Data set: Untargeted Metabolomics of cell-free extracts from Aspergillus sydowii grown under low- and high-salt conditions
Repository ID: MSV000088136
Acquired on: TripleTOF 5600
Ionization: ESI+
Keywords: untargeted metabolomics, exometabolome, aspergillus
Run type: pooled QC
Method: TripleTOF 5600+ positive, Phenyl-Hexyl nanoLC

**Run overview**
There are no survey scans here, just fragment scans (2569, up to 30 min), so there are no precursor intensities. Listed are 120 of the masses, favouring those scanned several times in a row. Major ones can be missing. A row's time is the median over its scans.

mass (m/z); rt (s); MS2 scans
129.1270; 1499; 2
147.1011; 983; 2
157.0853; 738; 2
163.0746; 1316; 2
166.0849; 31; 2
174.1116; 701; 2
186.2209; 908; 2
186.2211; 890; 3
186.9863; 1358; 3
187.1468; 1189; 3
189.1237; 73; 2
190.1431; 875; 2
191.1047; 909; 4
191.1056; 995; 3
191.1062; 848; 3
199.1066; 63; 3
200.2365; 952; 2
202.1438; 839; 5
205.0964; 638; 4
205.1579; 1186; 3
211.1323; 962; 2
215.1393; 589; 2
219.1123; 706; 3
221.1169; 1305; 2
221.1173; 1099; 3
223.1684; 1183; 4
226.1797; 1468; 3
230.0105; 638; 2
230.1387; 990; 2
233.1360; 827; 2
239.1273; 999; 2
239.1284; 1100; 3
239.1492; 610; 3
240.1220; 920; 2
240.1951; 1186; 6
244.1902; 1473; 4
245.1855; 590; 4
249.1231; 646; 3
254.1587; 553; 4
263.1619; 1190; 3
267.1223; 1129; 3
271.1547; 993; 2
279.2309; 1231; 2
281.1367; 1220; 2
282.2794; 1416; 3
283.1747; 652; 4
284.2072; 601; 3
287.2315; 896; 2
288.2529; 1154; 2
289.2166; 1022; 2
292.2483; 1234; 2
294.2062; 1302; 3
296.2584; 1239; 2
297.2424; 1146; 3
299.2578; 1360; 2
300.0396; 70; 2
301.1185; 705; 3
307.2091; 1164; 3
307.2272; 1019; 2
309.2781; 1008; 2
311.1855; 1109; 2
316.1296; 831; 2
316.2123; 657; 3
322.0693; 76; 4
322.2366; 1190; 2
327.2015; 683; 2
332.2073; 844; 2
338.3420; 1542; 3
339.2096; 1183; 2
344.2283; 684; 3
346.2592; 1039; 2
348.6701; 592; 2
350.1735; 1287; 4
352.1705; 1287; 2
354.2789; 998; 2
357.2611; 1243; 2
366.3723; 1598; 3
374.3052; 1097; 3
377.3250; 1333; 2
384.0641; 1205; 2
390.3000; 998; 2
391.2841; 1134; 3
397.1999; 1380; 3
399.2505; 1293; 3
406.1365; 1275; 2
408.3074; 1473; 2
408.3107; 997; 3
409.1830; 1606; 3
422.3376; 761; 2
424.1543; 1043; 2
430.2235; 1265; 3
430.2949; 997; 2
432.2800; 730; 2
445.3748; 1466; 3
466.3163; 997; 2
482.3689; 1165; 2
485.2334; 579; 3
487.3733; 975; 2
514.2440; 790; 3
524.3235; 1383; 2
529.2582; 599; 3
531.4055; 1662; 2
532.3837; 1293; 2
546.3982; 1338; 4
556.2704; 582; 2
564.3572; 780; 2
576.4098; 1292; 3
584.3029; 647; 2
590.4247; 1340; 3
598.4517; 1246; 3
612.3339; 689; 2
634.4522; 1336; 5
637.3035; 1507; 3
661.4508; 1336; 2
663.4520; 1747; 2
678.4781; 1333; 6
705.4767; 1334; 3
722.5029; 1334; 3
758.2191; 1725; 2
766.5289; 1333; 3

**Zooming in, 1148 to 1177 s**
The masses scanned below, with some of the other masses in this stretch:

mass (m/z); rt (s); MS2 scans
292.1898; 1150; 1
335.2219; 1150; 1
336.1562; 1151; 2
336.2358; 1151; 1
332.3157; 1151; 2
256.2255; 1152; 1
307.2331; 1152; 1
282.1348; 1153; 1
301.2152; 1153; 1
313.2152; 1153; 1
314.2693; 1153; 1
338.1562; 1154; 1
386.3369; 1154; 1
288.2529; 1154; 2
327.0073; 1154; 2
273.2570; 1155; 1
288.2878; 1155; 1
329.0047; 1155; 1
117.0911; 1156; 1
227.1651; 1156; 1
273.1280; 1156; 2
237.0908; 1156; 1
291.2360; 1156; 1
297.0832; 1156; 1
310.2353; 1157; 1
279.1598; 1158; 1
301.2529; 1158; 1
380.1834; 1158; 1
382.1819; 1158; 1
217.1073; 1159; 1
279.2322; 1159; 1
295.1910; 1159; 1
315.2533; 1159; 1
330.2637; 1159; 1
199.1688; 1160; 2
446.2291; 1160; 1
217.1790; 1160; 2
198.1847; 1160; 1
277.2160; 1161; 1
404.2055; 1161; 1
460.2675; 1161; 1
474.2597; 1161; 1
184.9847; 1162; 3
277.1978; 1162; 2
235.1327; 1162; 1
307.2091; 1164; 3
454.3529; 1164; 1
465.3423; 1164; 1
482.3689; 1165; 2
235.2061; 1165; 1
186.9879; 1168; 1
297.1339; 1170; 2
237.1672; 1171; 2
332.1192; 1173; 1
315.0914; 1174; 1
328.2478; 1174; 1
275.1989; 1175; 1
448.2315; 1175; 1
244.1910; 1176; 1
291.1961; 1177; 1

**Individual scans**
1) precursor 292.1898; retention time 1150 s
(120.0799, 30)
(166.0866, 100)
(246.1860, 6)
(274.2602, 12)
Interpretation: [M+H]+ of C17H25NO3; best candidate, uncertain: Phe-C8:0, CCCCCCCC(=O)NC(Cc1ccccc1)C(=O)O. Confidence 0.52.
Candidates for C17H25NO3 [M+H]+, with the chance of each:
Phe-C8:0, CCCCCCCC(=O)NC(Cc1ccccc1)C(=O)O: 52%
none of these: 48%
Peak formulas, by exact mass:
120.0799 C8H10N+
166.0866 C9H12NO2+
246.1860 C16H24NO+ (loss of CH2O2)

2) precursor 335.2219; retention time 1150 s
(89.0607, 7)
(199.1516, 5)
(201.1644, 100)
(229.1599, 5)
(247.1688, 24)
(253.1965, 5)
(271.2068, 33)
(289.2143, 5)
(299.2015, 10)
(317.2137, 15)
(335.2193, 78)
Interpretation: Ion C20H31O4+, likely [M+H]+ of C20H30O4; structure open. Confidence 0.91.
Peak formulas, by exact mass:
201.1644 C15H21+
229.1599 C16H21O+
247.1688 C16H23O2+ (loss of C4H8O2)
253.1965 C19H25+
271.2068 C19H27O+ (loss of CH2O2 + H2O)
289.2143 C19H29O2+ (loss of CH2O2)
299.2015 C20H27O2+ (loss of 2 H2O)
317.2137 C20H29O3+ (loss of H2O)
335.2193 C20H31O4+ (precursor)

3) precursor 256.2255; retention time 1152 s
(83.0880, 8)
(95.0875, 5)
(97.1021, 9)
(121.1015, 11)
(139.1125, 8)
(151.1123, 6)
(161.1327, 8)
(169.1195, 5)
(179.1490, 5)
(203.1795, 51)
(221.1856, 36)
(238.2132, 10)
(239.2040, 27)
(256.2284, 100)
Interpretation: Tentative composition C15H30NO2+.

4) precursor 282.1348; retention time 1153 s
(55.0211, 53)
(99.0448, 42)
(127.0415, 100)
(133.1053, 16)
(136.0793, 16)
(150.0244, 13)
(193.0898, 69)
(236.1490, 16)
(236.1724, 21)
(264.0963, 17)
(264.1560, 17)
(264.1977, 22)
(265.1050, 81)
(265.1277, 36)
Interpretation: Neutral losses: C6H10O4 to 136.0793. Candidate ion formulas, none certain: C14H20NO5+ 0.49.

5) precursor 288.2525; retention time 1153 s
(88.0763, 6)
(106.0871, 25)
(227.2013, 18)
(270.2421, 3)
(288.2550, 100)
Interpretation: [M+H]+ of C16H33NO3: Lauryl diethanolamide, CCCCCCCCCCCC(=O)N(CCO)CCO, or an isomer much like it. Confidence 0.98.
Candidates for C16H33NO3 [M+H]+, with the chance of each:
Lauryl diethanolamide, CCCCCCCCCCCC(=O)N(CCO)CCO: 16%
none of these: 84%
Peak formulas, by exact mass:
88.0763 C4H10NO+
106.0871 C4H12NO2+
227.2013 C14H27O2+ (loss of C2H7NO)
270.2421 C16H32NO2+ (loss of H2O)
288.2550 C16H34NO3+ (precursor)

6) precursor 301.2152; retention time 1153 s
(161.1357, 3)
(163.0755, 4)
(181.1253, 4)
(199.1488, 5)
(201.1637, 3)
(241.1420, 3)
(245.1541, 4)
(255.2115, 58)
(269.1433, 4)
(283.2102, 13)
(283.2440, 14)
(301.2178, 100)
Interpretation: Ion C20H29O2+, likely [M+H]+ of C20H28O2; structure open. Confidence 0.82.
Candidates, with the chance of each:
(Ent-7alpha)-7-Hydroxy-8(14),15-pimaradien-19-oic acid, C=CC1(C)C=C2C(O)CC3C(C)(C(=O)O)CCCC3(C)C2CC1 as [M+H-H2O]+: 14%
C=CC1(C)CC=C2C(=CCC3C(C)(C(=O)O)CCCC23C)C1 as [M+H]+: 3%
none of these: 83%
Peak formulas, by exact mass:
163.0755 C10H11O2+
199.1488 C15H19+
201.1637 C15H21+
245.1541 C16H21O2+ (loss of C4H8)
255.2115 C19H27+ (loss of CH2O2)
301.2178 C20H29O2+ (precursor)

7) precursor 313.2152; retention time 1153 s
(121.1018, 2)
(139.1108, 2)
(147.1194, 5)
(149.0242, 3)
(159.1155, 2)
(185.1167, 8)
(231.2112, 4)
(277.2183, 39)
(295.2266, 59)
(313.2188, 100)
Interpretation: Tentative composition C21H29O2+.

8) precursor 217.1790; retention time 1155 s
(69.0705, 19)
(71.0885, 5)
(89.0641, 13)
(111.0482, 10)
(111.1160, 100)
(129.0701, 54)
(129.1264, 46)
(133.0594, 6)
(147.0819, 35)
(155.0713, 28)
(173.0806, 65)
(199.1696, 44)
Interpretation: Ion C12H25O3+, likely [M+H]+ of C12H24O3; structure open. Confidence 0.95.
Candidates for C12H24O3 [M+H]+, with the chance of each:
CC(C)C(=O)OCC(C)(C)C(O)C(C)C: 20%
3-hydroxy-2,4,4-trimethylpentyl 2-methylpropanoate, CC(C)C(=O)OCC(C)C(O)C(C)(C)C: 3%
Propanoic acid, 2-methyl-, 2-ethyl-3-hydroxyhexyl ester, CCCC(O)C(CC)COC(=O)C(C)C: 3%
none of these: 74%
Peak formulas, by exact mass:
69.0705 C5H9+
111.1160 C8H15+
129.1264 C8H17O+ (loss of C4H8O2)
199.1696 C12H23O2+ (loss of H2O)

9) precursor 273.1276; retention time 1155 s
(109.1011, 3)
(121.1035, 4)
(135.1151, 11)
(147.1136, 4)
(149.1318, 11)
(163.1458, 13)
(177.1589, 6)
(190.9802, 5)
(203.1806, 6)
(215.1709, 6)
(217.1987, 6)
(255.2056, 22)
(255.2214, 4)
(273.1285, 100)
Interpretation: No confident match or formula.

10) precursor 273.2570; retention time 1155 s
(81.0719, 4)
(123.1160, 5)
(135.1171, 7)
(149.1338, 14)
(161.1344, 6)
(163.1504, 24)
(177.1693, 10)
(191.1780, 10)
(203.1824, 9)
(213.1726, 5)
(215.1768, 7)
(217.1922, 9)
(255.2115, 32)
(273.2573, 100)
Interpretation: The ion is C20H33+. A better scan would help confirm this.

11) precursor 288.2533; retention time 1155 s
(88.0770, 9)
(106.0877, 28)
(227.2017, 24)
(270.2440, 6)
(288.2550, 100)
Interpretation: [M+H]+ of C16H33NO3: Lauryl diethanolamide, CCCCCCCCCCCC(=O)N(CCO)CCO, or an isomer much like it. Confidence 0.99.
Candidates for C16H33NO3 [M+H]+, with the chance of each:
Lauryl diethanolamide, CCCCCCCCCCCC(=O)N(CCO)CCO: 16%
none of these: 84%
Peak formulas, by exact mass:
88.0770 C4H10NO+
106.0877 C4H12NO2+
227.2017 C14H27O2+ (loss of C2H7NO)
270.2440 C16H32NO2+ (loss of H2O)
288.2550 C16H34NO3+ (precursor)

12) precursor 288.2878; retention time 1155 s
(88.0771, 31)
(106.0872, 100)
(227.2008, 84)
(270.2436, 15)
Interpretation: The ion is C17H38NO2+. Confidence 0.98.

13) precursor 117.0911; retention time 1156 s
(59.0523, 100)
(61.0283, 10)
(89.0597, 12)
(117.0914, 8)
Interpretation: The ion is C6H13O2+. Some main peaks are unassigned, so the spectrum may be mixed.

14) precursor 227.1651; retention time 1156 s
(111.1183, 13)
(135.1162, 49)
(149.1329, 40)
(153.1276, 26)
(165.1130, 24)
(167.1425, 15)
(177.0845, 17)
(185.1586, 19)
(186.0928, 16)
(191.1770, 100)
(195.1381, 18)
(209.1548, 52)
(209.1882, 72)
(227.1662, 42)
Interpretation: Tentative composition C13H23O3+.

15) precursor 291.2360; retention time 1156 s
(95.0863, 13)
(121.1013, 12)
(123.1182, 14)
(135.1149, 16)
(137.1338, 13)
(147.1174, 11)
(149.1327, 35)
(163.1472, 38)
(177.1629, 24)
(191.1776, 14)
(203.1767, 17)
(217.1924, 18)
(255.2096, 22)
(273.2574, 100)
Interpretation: Small ions: 137.1338 C10H17+, 123.1182 C9H15+.

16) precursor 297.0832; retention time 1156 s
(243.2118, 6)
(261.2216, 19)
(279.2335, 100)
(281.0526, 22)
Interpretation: Reads as siloxane background ion. A better scan would help confirm this. Confidence 0.93.

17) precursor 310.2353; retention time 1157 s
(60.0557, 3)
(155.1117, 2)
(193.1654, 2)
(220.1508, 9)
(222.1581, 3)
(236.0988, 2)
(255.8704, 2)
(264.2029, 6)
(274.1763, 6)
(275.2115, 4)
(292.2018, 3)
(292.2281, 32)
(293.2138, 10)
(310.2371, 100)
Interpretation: Comes out with scan 5, and the two masses fit one molecule, C16H33NO3, as [M+H]+ there and [M+Na]+ here. [M+Na]+ of C16H33NO3: Lauryl diethanolamide, CCCCCCCCCCCC(=O)N(CCO)CCO, or an isomer much like it. Another ion of the same compound would help confirm this. Confidence 0.92.
Peak formulas, by exact mass:
292.2281 C16H31NNaO2+ (loss of H2O)
310.2371 C16H33NNaO3+ (precursor)

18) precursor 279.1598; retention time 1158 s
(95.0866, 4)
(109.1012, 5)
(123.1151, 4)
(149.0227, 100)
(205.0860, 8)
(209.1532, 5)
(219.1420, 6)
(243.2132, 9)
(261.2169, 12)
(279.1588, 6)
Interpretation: [M+H]+ of C16H22O4. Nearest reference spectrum Dibutyl phthalate, CCCCOC(=O)c1ccccc1C(=O)OCCCC; the fit is partial, so an isomer is as likely.
Peak formulas, by exact mass:
95.0866 C7H11+
109.1012 C8H13+
149.0227 C8H5O3+
205.0860 C12H13O3+ (loss of C4H10O)
279.1588 C16H23O4+ (precursor)

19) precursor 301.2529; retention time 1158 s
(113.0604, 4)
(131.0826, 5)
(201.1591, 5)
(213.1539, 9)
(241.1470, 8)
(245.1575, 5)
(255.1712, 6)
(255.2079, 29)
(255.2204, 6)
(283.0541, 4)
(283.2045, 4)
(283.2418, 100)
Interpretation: Tentative composition C21H33O+. Confidence 0.87.
Peak formulas, by exact mass:
283.2418 C21H31+ (loss of H2O)

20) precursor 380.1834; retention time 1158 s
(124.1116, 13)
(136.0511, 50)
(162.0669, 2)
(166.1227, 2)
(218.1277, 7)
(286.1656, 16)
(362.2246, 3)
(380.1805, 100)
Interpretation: Candidate ion formulas, none certain: C15H30N3O6S+ 0.15.

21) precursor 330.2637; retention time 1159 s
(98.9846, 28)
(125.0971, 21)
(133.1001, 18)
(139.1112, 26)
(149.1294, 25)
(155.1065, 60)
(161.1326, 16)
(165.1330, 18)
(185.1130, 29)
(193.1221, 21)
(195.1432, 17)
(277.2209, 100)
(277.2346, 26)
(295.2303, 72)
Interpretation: Tentative composition C18H36NO4+. Some main peaks are unassigned, so the spectrum may be mixed.

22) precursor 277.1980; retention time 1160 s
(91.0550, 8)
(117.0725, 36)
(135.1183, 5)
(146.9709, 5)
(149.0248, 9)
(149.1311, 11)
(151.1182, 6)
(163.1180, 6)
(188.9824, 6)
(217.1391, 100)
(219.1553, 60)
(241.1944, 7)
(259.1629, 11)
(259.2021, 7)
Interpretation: Small ions: 135.1183 C10H15+, 91.0550 C7H7+.

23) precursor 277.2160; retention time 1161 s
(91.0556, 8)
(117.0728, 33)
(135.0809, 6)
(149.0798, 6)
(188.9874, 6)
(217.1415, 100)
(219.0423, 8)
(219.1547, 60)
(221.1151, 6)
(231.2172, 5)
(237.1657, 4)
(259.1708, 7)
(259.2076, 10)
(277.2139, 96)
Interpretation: Tentative composition C18H29O2+. Another ion of the same compound would help confirm this. Some main peaks are unassigned, so the spectrum may be mixed.

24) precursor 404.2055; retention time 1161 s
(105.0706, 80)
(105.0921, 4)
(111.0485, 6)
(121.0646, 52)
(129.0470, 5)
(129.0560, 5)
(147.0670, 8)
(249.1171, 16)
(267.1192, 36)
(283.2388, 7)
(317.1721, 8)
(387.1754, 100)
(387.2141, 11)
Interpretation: The ion is C22H30NO6+. A better scan would help confirm this.

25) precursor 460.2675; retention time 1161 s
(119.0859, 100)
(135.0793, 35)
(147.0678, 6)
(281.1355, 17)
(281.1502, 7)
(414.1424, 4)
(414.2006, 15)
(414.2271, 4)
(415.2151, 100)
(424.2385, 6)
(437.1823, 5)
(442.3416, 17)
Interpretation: Tentative composition C26H38NO6+. Confidence 0.59.
Peak formulas, by exact mass:
119.0859 C9H11+
135.0793 C9H11O+
414.2271 C24H32NO5+ (loss of C2H6O)
415.2151 C24H31O6+ (loss of C2H7N)

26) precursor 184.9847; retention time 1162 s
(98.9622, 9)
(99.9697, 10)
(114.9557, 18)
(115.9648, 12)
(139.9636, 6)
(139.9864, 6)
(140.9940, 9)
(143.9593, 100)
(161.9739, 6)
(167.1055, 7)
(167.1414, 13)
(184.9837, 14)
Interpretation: Reads as inorganic or metal-containing ion. Confidence 0.80.

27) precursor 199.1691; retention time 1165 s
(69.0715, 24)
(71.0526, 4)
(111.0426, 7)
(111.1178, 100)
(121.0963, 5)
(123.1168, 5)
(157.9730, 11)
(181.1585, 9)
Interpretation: Candidate ion formulas, none certain: C12H23O2+ 0.92. Under C12H23O2+: fragment formulas: 181.1585 C12H21O+, 123.1168 C9H15+, 111.1178 C8H15+, 69.0715 C5H9+.

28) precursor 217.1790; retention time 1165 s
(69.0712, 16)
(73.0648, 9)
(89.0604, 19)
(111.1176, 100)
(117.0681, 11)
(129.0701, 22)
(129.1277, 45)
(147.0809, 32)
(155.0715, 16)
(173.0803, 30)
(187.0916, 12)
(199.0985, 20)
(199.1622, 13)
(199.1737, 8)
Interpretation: Ion C12H25O3+, likely [M+H]+ of C12H24O3; structure open. Confidence 0.93.
Candidates for C12H24O3 [M+H]+, with the chance of each:
CC(C)C(=O)OCC(C)(C)C(O)C(C)C: 19%
3-hydroxy-2,4,4-trimethylpentyl 2-methylpropanoate, CC(C)C(=O)OCC(C)C(O)C(C)(C)C: 3%
Propanoic acid, 2-methyl-, 2-ethyl-3-hydroxyhexyl ester, CCCC(O)C(CC)COC(=O)C(C)C: 3%
none of these: 75%
Peak formulas, by exact mass:
69.0712 C5H9+
73.0648 C4H9O+
111.1176 C8H15+
129.1277 C8H17O+ (loss of C4H8O2)

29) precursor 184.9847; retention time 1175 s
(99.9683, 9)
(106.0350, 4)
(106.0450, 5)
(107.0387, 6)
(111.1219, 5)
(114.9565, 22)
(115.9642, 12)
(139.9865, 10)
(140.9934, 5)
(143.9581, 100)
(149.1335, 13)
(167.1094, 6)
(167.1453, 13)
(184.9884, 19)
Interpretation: Reads as inorganic or metal-containing ion. Confidence 0.80.

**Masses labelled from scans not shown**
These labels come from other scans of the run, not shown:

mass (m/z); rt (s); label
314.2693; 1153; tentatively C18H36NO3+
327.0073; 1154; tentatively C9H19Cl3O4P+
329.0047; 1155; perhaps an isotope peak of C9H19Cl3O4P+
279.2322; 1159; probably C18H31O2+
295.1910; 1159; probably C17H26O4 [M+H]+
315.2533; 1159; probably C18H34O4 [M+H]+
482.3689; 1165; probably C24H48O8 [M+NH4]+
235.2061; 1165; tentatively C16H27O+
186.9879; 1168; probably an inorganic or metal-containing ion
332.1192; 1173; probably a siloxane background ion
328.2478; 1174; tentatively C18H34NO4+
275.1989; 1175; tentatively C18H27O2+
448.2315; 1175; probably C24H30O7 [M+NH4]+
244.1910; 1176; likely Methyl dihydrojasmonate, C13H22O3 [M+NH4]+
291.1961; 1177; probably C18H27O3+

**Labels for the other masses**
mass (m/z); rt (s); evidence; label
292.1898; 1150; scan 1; tentatively Phe-C8:0, C17H25NO3 [M+H]+
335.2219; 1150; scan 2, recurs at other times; probably C20H30O4 [M+H]+ (perhaps background, or a peak's tail)
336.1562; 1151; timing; probably [M+2Na-H]+ of the molecule that gives 292.1898 (tentatively Phe-C8:0)
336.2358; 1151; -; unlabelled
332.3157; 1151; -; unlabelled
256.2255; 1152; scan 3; tentatively C15H30NO2+
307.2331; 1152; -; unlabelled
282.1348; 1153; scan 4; unlabelled
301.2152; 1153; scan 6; probably C20H28O2 [M+H]+
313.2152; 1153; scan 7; tentatively C21H29O2+
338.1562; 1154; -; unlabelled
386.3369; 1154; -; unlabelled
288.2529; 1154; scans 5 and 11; Lauryl diethanolamide or an isomer, C16H33NO3 [M+H]+, usually a lab contaminant
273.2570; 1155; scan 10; probably C20H33+
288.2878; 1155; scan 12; C17H38NO2+
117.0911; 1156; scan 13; probably C6H13O2+ (the spectrum may be mixed)
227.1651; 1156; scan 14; tentatively C13H23O3+
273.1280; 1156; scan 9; unlabelled
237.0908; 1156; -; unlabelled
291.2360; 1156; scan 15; unlabelled
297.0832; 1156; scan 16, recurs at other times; probably a siloxane background ion (perhaps background, or a peak's tail)
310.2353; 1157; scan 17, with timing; probably [M+Na]+ of the molecule that gives 288.2529 (Lauryl diethanolamide or an isomer), usually a lab contaminant
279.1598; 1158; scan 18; tentatively Dibutyl phthalate or an isomer, C16H22O4 [M+H]+, usually a lab contaminant
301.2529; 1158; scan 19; tentatively C21H33O+
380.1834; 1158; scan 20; unlabelled
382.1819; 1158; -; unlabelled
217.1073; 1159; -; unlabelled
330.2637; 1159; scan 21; tentatively C18H36NO4+ (the spectrum may be mixed)
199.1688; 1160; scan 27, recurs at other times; unlabelled (perhaps background, or a peak's tail)
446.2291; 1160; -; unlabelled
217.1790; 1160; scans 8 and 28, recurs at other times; probably C12H24O3 [M+H]+ (perhaps background, or a peak's tail)
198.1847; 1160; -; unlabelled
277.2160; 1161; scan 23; tentatively C18H29O2+ (the spectrum may be mixed)
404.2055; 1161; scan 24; probably C22H30NO6+
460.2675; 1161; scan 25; tentatively C26H38NO6+
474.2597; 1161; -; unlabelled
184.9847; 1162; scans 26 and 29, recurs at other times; probably an inorganic or metal-containing ion (perhaps background, or a peak's tail)
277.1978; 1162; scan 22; unlabelled
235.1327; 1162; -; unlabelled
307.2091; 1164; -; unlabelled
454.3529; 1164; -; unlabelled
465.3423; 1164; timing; probably [M+H]+ of the molecule that gives 482.3689 (C24H48O8)
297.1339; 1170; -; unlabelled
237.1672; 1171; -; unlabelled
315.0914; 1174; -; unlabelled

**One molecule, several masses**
- At 1150 s, 2 masses probably come from one molecule, tentatively Phe-C8:0 (C17H25NO3): 292.1898 [M+H]+ and 336.1562 [M+2Na-H]+.
- At 1154 s, 2 masses probably come from one molecule, Lauryl diethanolamide or an isomer (C16H33NO3), usually a lab contaminant: 288.2529 [M+H]+ and 310.2353 [M+Na]+.
- At 1165 s, 2 masses probably come from one molecule, C24H48O8: 482.3689 [M+NH4]+ and 465.3423 [M+H]+.